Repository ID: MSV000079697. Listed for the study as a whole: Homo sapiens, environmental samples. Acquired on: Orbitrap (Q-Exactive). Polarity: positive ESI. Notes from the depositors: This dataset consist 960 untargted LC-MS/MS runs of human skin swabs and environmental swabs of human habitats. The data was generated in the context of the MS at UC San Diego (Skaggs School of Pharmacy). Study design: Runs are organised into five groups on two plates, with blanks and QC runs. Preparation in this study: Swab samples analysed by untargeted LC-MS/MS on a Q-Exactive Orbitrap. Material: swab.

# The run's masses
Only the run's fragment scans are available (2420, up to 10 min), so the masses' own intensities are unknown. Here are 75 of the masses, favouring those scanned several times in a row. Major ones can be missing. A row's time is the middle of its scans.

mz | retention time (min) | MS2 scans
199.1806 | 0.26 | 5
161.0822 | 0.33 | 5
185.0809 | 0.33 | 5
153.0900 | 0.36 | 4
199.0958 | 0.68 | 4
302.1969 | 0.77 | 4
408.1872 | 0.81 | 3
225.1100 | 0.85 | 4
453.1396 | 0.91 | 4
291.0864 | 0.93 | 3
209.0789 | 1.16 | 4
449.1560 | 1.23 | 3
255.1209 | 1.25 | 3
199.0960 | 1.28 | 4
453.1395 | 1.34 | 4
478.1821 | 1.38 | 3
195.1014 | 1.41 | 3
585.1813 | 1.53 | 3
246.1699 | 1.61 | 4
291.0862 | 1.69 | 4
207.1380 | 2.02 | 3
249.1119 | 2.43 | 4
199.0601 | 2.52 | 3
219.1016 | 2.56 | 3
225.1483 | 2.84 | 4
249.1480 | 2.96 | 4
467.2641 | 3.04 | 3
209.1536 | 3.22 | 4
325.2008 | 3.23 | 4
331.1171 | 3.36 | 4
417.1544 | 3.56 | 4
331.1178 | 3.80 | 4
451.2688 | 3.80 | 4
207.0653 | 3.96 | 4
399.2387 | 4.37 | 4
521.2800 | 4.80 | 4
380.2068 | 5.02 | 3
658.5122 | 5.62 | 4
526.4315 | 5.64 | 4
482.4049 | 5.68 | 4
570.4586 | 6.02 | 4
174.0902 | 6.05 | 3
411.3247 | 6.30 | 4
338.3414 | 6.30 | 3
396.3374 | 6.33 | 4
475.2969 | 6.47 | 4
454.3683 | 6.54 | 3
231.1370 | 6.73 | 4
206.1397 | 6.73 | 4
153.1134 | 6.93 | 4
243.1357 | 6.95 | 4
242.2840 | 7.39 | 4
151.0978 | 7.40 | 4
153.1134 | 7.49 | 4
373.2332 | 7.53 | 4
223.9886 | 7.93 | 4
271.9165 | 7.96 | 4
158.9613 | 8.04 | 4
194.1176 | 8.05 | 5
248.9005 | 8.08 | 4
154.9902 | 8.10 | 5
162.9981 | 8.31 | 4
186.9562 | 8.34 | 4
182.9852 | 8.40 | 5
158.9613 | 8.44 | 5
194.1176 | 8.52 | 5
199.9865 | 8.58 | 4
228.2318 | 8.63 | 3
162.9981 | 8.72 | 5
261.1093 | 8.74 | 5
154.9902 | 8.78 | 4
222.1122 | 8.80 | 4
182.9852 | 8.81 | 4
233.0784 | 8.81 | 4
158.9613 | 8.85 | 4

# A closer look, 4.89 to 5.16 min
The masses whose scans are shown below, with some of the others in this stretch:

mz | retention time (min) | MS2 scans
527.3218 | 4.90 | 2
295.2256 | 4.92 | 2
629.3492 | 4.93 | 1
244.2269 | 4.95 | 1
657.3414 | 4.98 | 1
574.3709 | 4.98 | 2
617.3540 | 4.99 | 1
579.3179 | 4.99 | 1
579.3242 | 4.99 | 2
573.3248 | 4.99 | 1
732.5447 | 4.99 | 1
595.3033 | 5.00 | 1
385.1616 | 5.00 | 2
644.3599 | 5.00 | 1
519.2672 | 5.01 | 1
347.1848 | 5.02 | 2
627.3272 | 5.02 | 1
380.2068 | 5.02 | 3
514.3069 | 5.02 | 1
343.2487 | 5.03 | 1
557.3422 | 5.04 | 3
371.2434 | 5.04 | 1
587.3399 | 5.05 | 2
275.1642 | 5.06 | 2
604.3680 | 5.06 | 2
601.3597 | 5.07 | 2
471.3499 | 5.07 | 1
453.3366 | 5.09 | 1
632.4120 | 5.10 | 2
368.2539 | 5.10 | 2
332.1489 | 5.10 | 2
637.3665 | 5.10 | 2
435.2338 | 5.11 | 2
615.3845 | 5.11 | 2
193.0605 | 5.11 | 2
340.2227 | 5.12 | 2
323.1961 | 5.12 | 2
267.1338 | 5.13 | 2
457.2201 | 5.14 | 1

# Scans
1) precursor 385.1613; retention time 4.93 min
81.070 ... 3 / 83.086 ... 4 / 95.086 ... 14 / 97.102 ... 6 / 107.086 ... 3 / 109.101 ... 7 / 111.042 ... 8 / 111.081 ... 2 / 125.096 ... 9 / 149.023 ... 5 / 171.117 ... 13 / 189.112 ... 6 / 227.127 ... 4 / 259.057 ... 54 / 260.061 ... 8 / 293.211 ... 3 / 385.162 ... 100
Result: Ion C20H26NaO6+, likely [M+Na]+ of C20H26O6; structure open.
Assigned peaks: 81.070 C6H9+; 83.086 C6H11+; 95.086 C7H11+; 97.102 C7H13+; 107.086 C8H11+; 109.101 C8H13+; 111.042 C4H8NaO2+; 111.081 C7H11O+; 149.023 C8H5O3+; 171.117 C13H15+; 189.112 C9H17O4+; 227.127 C12H19O4+; 259.057 C12H12NaO5+; 385.162 precursor

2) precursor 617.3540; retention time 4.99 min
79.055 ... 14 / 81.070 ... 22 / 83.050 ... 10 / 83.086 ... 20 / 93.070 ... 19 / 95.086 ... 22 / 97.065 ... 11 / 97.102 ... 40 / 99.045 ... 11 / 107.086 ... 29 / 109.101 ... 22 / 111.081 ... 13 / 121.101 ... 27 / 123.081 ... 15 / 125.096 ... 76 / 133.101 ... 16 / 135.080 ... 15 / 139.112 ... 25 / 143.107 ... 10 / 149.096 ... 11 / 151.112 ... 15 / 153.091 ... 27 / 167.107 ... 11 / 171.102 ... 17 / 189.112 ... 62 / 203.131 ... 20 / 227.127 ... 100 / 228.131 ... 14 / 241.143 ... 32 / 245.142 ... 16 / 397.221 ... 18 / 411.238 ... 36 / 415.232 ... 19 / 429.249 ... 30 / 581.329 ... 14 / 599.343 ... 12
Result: Ion formula probably C31H53O12+. This ion alone may not settle the call.
Assigned peaks: 79.055 C6H7+; 81.070 C6H9+; 83.050 C5H7O+; 83.086 C6H11+; 93.070 C7H9+; 95.086 C7H11+; 97.065 C6H9O+; 97.102 C7H13+; 99.045 C5H7O2+; 107.086 C8H11+; 109.101 C8H13+; 111.081 C7H11O+; 139.112 C9H15O+; 143.107 C8H15O2+; 151.112 C10H15O+; 153.091 C9H13O2+; 167.107 C10H15O2+; 171.102 C9H15O3+; 189.112 C9H17O4+; 227.127 C12H19O4+; 241.143 C13H21O4+; 397.221 C21H33O7+; 411.238 C22H35O7+; 415.232 C21H35O8+; 429.249 C22H37O8+; 599.343 C31H51O11+ loss of H2O

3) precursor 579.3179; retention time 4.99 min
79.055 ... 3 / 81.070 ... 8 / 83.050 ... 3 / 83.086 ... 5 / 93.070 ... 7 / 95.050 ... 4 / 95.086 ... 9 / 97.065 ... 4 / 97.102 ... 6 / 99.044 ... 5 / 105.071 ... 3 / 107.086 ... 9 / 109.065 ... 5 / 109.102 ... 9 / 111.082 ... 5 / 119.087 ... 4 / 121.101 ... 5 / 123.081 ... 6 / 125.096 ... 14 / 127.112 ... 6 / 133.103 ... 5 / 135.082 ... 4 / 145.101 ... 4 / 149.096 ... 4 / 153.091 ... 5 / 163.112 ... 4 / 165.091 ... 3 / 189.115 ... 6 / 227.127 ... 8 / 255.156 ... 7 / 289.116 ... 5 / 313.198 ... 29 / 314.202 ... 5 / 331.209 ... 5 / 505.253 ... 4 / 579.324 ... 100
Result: By mass alone: 163.112 C11H15O+, 145.101 C11H13+, 127.112 C8H15O+, 109.102 C8H13+, 109.065 C7H9O+, 107.086 C8H11+, 99.044 C5H7O2+, 97.102 C7H13+, 97.065 C6H9O+, 95.086 C7H11+, 95.050 C6H7O+, 93.070 C7H9+, 83.086 C6H11+, 83.050 C5H7O+, 81.070 C6H9+, 79.055 C6H7+.

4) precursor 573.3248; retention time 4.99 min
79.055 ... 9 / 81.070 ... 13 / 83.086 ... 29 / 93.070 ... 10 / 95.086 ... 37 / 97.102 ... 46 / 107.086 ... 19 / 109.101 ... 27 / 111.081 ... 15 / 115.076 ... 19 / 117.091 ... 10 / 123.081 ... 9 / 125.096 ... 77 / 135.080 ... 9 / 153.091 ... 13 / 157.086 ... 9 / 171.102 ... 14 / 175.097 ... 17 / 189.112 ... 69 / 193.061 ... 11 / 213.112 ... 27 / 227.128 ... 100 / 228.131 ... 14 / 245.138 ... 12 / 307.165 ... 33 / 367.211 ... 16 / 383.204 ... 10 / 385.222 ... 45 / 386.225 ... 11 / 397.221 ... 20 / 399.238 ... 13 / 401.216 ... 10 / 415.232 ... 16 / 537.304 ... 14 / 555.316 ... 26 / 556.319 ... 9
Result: Precursor loses H2O to 555.316, 2 H2O to 537.304. Formula candidates: C29H49O11+, score 0.65. If C29H49O11+: fragments: 555.316 C29H47O10+, 537.304 C29H45O9+, 415.232 C21H35O8+, 401.216 C20H33O8+, 399.238 C21H35O7+, 397.221 C21H33O7+, 385.222 C20H33O7+, 367.211 C20H31O6+, 245.138 C12H21O5+, 227.128 C12H19O4+, 213.112 C11H17O4+, 189.112 C9H17O4+, 175.097 C8H15O4+, 171.102 C9H15O3+, 157.086 C8H13O3+, 153.091 C9H13O2+, 117.091 C6H13O2+, 115.076 C6H11O2+, 111.081 C7H11O+, 109.101 C8H13+, 107.086 C8H11+, 97.102 C7H13+, 95.086 C7H11+, 93.070 C7H9+, 83.086 C6H11+, 81.070 C6H9+, 79.055 C6H7+.

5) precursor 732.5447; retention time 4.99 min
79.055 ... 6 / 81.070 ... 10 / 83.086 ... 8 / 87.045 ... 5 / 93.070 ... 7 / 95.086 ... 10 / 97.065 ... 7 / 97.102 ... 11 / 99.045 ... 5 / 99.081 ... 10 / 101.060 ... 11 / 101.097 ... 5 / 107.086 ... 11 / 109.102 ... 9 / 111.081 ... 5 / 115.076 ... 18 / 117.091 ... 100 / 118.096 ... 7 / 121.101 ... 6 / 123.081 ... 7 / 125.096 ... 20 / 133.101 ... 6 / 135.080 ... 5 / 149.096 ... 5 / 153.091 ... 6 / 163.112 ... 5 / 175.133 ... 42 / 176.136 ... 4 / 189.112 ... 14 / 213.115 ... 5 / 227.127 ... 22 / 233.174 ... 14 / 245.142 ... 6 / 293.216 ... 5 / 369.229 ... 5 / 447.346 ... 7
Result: [M+NH4]+ of C36H74O13; best candidate, uncertain: PPG (12), CC(O)COC(C)COC(C)COC(C)COC(C)COC(C)COC(C)COC(C)COC(C)COC(C)COC(C)COC(C)CO. Likely class: Organooxygen compounds.
Possible structures for C36H74O13 [M+NH4]+ (probability): PPG (12), CC(O)COC(C)COC(C)COC(C)COC(C)COC(C)COC(C)COC(C)COC(C)COC(C)COC(C)COC(C)CO 0.67; OCCCOCCCOCCCOCCCOCCCOCCCOCCCOCCCOCCCOCCCOCCCOCCCO 0.05; none of these 0.28
Assigned peaks: 79.055 C6H7+; 81.070 C6H9+; 83.086 C6H11+; 87.045 C4H7O2+; 93.070 C7H9+; 95.086 C7H11+; 97.065 C6H9O+; 97.102 C7H13+; 99.045 C5H7O2+; 99.081 C6H11O+; 101.060 C5H9O2+; 101.097 C6H13O+; 107.086 C8H11+; 109.102 C8H13+; 111.081 C7H11O+; 115.076 C6H11O2+; 117.091 C6H13O2+; 153.091 C9H13O2+; 163.112 C11H15O+; 175.133 C9H19O3+; 189.112 C9H17O4+; 227.127 C12H19O4+; 233.174 C12H25O4+; 369.229 C20H33O6+

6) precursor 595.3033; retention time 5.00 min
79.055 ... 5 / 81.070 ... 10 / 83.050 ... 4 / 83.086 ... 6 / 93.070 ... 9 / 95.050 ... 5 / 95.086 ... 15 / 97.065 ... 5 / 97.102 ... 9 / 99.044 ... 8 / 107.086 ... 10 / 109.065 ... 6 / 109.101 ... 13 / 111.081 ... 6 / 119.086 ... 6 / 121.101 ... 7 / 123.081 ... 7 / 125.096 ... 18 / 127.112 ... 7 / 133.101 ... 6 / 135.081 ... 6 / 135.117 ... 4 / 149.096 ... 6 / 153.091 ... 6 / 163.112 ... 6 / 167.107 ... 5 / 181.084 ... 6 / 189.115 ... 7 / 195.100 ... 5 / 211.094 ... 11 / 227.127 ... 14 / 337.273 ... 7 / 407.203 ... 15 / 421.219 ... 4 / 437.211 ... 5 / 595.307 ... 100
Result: By mass alone: 163.112 C11H15O+, 135.117 C10H15+, 127.112 C8H15O+, 119.086 C9H11+, 111.081 C7H11O+, 109.101 C8H13+, 109.065 C7H9O+, 107.086 C8H11+, 99.044 C5H7O2+, 97.102 C7H13+, 97.065 C6H9O+, 95.086 C7H11+, 95.050 C6H7O+, 93.070 C7H9+, 83.086 C6H11+, 83.050 C5H7O+, 81.070 C6H9+, 79.055 C6H7+.

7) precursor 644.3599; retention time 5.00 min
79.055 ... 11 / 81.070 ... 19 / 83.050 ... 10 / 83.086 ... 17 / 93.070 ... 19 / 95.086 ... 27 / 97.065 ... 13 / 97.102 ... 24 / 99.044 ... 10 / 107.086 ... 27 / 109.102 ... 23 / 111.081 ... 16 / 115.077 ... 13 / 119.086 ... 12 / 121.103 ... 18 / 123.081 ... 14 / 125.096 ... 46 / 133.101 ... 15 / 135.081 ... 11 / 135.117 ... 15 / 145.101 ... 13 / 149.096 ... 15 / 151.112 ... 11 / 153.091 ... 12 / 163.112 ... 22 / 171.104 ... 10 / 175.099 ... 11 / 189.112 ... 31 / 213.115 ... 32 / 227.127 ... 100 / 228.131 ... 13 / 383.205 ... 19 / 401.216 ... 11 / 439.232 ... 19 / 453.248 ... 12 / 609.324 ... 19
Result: Precursor loses H2O + NH3 to 609.324. By mass alone: 151.112 C10H15O+, 145.101 C11H13+, 135.117 C10H15+, 119.086 C9H11+, 111.081 C7H11O+, 109.102 C8H13+, 107.086 C8H11+, 99.044 C5H7O2+, 97.102 C7H13+, 97.065 C6H9O+, 95.086 C7H11+, 93.070 C7H9+, 83.086 C6H11+, 83.050 C5H7O+, 81.070 C6H9+, 79.055 C6H7+.

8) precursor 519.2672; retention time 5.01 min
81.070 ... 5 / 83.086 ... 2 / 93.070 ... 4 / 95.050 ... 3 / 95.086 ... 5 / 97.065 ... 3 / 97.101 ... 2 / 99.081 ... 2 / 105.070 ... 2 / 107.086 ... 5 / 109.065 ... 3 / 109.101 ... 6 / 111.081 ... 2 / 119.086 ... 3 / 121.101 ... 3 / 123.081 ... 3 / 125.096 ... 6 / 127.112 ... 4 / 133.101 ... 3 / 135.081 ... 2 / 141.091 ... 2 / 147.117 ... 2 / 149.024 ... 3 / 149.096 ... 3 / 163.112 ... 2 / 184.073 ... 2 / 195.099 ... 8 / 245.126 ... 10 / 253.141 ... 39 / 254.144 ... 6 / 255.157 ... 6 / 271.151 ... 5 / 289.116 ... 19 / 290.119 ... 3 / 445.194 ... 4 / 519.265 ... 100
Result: By mass alone: 163.112 C11H15O+, 147.117 C11H15+, 127.112 C8H15O+, 119.086 C9H11+, 111.081 C7H11O+, 109.101 C8H13+, 109.065 C7H9O+, 107.086 C8H11+, 105.070 C8H9+, 99.081 C6H11O+, 97.101 C7H13+, 97.065 C6H9O+, 95.086 C7H11+, 95.050 C6H7O+, 93.070 C7H9+, 83.086 C6H11+, 81.070 C6H9+.

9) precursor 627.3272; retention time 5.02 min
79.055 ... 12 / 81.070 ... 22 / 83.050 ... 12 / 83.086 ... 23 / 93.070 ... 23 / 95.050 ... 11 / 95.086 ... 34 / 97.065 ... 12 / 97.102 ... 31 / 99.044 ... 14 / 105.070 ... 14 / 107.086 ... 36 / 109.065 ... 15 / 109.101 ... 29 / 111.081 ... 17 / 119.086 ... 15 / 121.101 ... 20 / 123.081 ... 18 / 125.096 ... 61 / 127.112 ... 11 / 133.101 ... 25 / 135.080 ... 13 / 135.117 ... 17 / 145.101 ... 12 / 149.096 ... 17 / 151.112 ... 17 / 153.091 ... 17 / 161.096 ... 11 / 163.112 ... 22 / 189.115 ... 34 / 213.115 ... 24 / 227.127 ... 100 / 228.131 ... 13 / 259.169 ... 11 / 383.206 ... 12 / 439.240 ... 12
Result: By mass alone: 163.112 C11H15O+, 151.112 C10H15O+, 145.101 C11H13+, 135.117 C10H15+, 127.112 C8H15O+, 119.086 C9H11+, 111.081 C7H11O+, 109.101 C8H13+, 109.065 C7H9O+, 107.086 C8H11+, 105.070 C8H9+, 99.044 C5H7O2+, 97.102 C7H13+, 97.065 C6H9O+, 95.086 C7H11+, 95.050 C6H7O+, 93.070 C7H9+, 83.086 C6H11+, 83.050 C5H7O+, 81.070 C6H9+, 79.055 C6H7+. Formula candidates: C34H47N2O9+, score 0.19.

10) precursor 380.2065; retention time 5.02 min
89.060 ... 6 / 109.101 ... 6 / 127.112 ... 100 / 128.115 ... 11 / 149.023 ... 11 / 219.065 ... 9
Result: Appears at about the same time as scan 1, and the two masses fit one molecule, C20H26O6, as [M+Na]+ there and [M+NH4]+ here. That would make the ion C20H30NO6+.
Assigned peaks: 89.060 C4H9O2+; 109.101 C8H13+; 127.112 C8H15O+; 149.023 C8H5O3+; 219.065 C12H11O4+

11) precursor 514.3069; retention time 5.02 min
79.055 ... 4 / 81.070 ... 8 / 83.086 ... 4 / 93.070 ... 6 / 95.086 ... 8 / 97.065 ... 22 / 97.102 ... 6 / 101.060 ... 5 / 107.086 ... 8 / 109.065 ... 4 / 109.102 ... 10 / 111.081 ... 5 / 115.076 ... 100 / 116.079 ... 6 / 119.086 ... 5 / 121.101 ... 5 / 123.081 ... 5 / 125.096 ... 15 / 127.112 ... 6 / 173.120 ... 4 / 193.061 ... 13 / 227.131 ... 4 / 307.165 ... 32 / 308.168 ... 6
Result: By mass alone: 127.112 C8H15O+, 115.076 C6H11O2+, 109.102 C8H13+, 107.086 C8H11+, 97.102 C7H13+, 97.065 C6H9O+, 95.086 C7H11+, 93.070 C7H9+, 81.070 C6H9+.

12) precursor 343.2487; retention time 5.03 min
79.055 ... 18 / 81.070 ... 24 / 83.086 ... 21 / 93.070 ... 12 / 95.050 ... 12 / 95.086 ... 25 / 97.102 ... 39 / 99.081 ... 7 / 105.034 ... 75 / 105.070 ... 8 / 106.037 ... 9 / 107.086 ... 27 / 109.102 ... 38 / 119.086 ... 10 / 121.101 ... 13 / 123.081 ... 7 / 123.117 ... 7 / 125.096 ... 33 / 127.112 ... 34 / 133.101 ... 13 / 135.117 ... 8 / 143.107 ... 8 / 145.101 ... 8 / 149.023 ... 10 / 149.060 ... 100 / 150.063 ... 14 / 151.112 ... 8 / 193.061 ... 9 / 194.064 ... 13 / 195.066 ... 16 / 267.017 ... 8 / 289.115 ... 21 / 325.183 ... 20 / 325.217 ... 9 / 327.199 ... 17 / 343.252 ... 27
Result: Ion C19H35O5+, likely [M+H]+ of C19H34O5; structure open.
Assigned peaks: 79.055 C6H7+; 81.070 C6H9+; 83.086 C6H11+; 93.070 C7H9+; 95.050 C6H7O+; 95.086 C7H11+; 97.102 C7H13+; 99.081 C6H11O+; 105.034 C7H5O+; 105.070 C8H9+; 107.086 C8H11+; 109.102 C8H13+; 119.086 C9H11+; 123.117 C9H15+; 127.112 C8H15O+; 135.117 C10H15+; 143.107 C8H15O2+; 145.101 C11H13+; 149.060 C9H9O2+; 151.112 C10H15O+; 343.252 precursor

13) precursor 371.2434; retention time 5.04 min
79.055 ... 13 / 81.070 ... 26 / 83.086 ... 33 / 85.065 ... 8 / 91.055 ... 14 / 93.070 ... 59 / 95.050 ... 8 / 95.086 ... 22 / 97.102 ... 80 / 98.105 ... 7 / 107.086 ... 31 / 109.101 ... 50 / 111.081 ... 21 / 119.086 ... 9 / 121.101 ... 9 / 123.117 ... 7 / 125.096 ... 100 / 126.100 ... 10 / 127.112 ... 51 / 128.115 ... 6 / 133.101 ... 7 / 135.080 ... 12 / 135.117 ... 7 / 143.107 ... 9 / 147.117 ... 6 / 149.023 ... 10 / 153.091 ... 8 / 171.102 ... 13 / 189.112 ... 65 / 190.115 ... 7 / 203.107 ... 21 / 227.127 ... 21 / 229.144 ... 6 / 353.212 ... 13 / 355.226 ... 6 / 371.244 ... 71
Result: Ion C20H35O6+, likely [M+H]+ of C20H34O6; structure open.
Assigned peaks: 79.055 C6H7+; 81.070 C6H9+; 83.086 C6H11+; 85.065 C5H9O+; 91.055 C7H7+; 93.070 C7H9+; 95.050 C6H7O+; 95.086 C7H11+; 97.102 C7H13+; 107.086 C8H11+; 109.101 C8H13+; 111.081 C7H11O+; 119.086 C9H11+; 123.117 C9H15+; 127.112 C8H15O+; 135.117 C10H15+; 143.107 C8H15O2+; 147.117 C11H15+; 149.023 C8H5O3+; 153.091 C9H13O2+; 171.102 C9H15O3+; 189.112 C9H17O4+; 203.107 C13H15O2+; 227.127 C12H19O4+; 229.144 C12H21O4+; 371.244 precursor

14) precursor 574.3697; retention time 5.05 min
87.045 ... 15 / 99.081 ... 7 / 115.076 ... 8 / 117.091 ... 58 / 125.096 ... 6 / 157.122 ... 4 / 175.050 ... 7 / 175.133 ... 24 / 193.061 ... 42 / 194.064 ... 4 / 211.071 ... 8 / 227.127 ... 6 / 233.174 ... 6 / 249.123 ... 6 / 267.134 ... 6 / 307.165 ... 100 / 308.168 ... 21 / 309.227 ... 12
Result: By mass alone: 117.091 C6H13O2+, 115.076 C6H11O2+, 99.081 C6H11O+, 87.045 C4H7O2+.

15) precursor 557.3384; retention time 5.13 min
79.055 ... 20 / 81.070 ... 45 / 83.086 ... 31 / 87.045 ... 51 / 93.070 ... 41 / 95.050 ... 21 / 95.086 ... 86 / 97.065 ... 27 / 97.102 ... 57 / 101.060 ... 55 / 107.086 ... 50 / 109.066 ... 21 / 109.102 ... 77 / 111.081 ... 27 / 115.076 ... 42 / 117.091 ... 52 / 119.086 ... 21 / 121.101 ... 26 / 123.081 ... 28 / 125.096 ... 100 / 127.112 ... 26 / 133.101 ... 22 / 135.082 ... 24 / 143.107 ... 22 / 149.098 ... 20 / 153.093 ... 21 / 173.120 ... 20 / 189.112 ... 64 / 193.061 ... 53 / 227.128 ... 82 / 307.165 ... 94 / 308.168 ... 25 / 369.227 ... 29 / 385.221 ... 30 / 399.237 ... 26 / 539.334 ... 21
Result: By mass alone: 143.107 C8H15O2+, 127.112 C8H15O+, 119.086 C9H11+, 117.091 C6H13O2+, 115.076 C6H11O2+, 111.081 C7H11O+, 109.102 C8H13+, 107.086 C8H11+, 101.060 C5H9O2+, 97.102 C7H13+, 97.065 C6H9O+, 95.086 C7H11+, 95.050 C6H7O+, 93.070 C7H9+, 87.045 C4H7O2+, 83.086 C6H11+, 81.070 C6H9+, 79.055 C6H7+.

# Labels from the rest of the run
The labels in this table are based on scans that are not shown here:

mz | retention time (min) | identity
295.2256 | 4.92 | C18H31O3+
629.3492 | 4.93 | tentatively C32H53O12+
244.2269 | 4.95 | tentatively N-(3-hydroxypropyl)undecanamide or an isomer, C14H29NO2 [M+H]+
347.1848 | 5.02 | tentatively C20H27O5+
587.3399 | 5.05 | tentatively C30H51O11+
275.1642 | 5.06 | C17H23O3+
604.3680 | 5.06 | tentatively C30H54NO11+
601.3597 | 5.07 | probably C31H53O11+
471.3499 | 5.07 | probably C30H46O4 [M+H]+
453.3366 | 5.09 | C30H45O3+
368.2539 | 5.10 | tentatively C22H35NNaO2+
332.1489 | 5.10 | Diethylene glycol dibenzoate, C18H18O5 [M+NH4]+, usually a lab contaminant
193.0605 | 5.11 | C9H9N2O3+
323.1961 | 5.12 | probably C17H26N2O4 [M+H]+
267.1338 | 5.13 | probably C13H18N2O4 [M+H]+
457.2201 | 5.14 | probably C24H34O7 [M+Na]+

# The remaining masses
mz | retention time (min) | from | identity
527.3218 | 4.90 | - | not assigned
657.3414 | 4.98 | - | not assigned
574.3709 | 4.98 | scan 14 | not assigned
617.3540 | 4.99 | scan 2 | tentatively C31H53O12+
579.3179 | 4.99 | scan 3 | not assigned
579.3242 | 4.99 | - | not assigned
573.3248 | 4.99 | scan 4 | not assigned
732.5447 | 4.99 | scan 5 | tentatively PPG (12), C36H74O13 [M+NH4]+, usually a lab contaminant
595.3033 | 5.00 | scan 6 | not assigned
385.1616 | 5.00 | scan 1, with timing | probably [M+Na]+ of the molecule that gives 380.2068 (C20H26O6)
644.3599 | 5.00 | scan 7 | not assigned
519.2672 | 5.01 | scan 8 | not assigned
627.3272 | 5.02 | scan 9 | not assigned
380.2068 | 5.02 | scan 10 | probably C20H26O6 [M+NH4]+
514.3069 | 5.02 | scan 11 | not assigned
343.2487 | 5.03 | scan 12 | probably C19H34O5 [M+H]+
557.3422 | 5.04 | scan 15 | not assigned
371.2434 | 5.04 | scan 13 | probably C20H34O6 [M+H]+
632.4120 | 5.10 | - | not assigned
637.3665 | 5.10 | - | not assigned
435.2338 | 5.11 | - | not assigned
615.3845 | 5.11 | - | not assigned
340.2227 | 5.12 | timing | probably [M+NH4]+ of the molecule that gives 323.1961 (C17H26N2O4)

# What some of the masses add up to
- At 5.02 min, 2 masses probably come from one molecule, C20H26O6: 380.2068 [M+NH4]+ and 385.1616 [M+Na]+.
- At 5.12 min, 2 masses probably come from one molecule, C17H26N2O4: 323.1961 [M+H]+ and 340.2227 [M+NH4]+.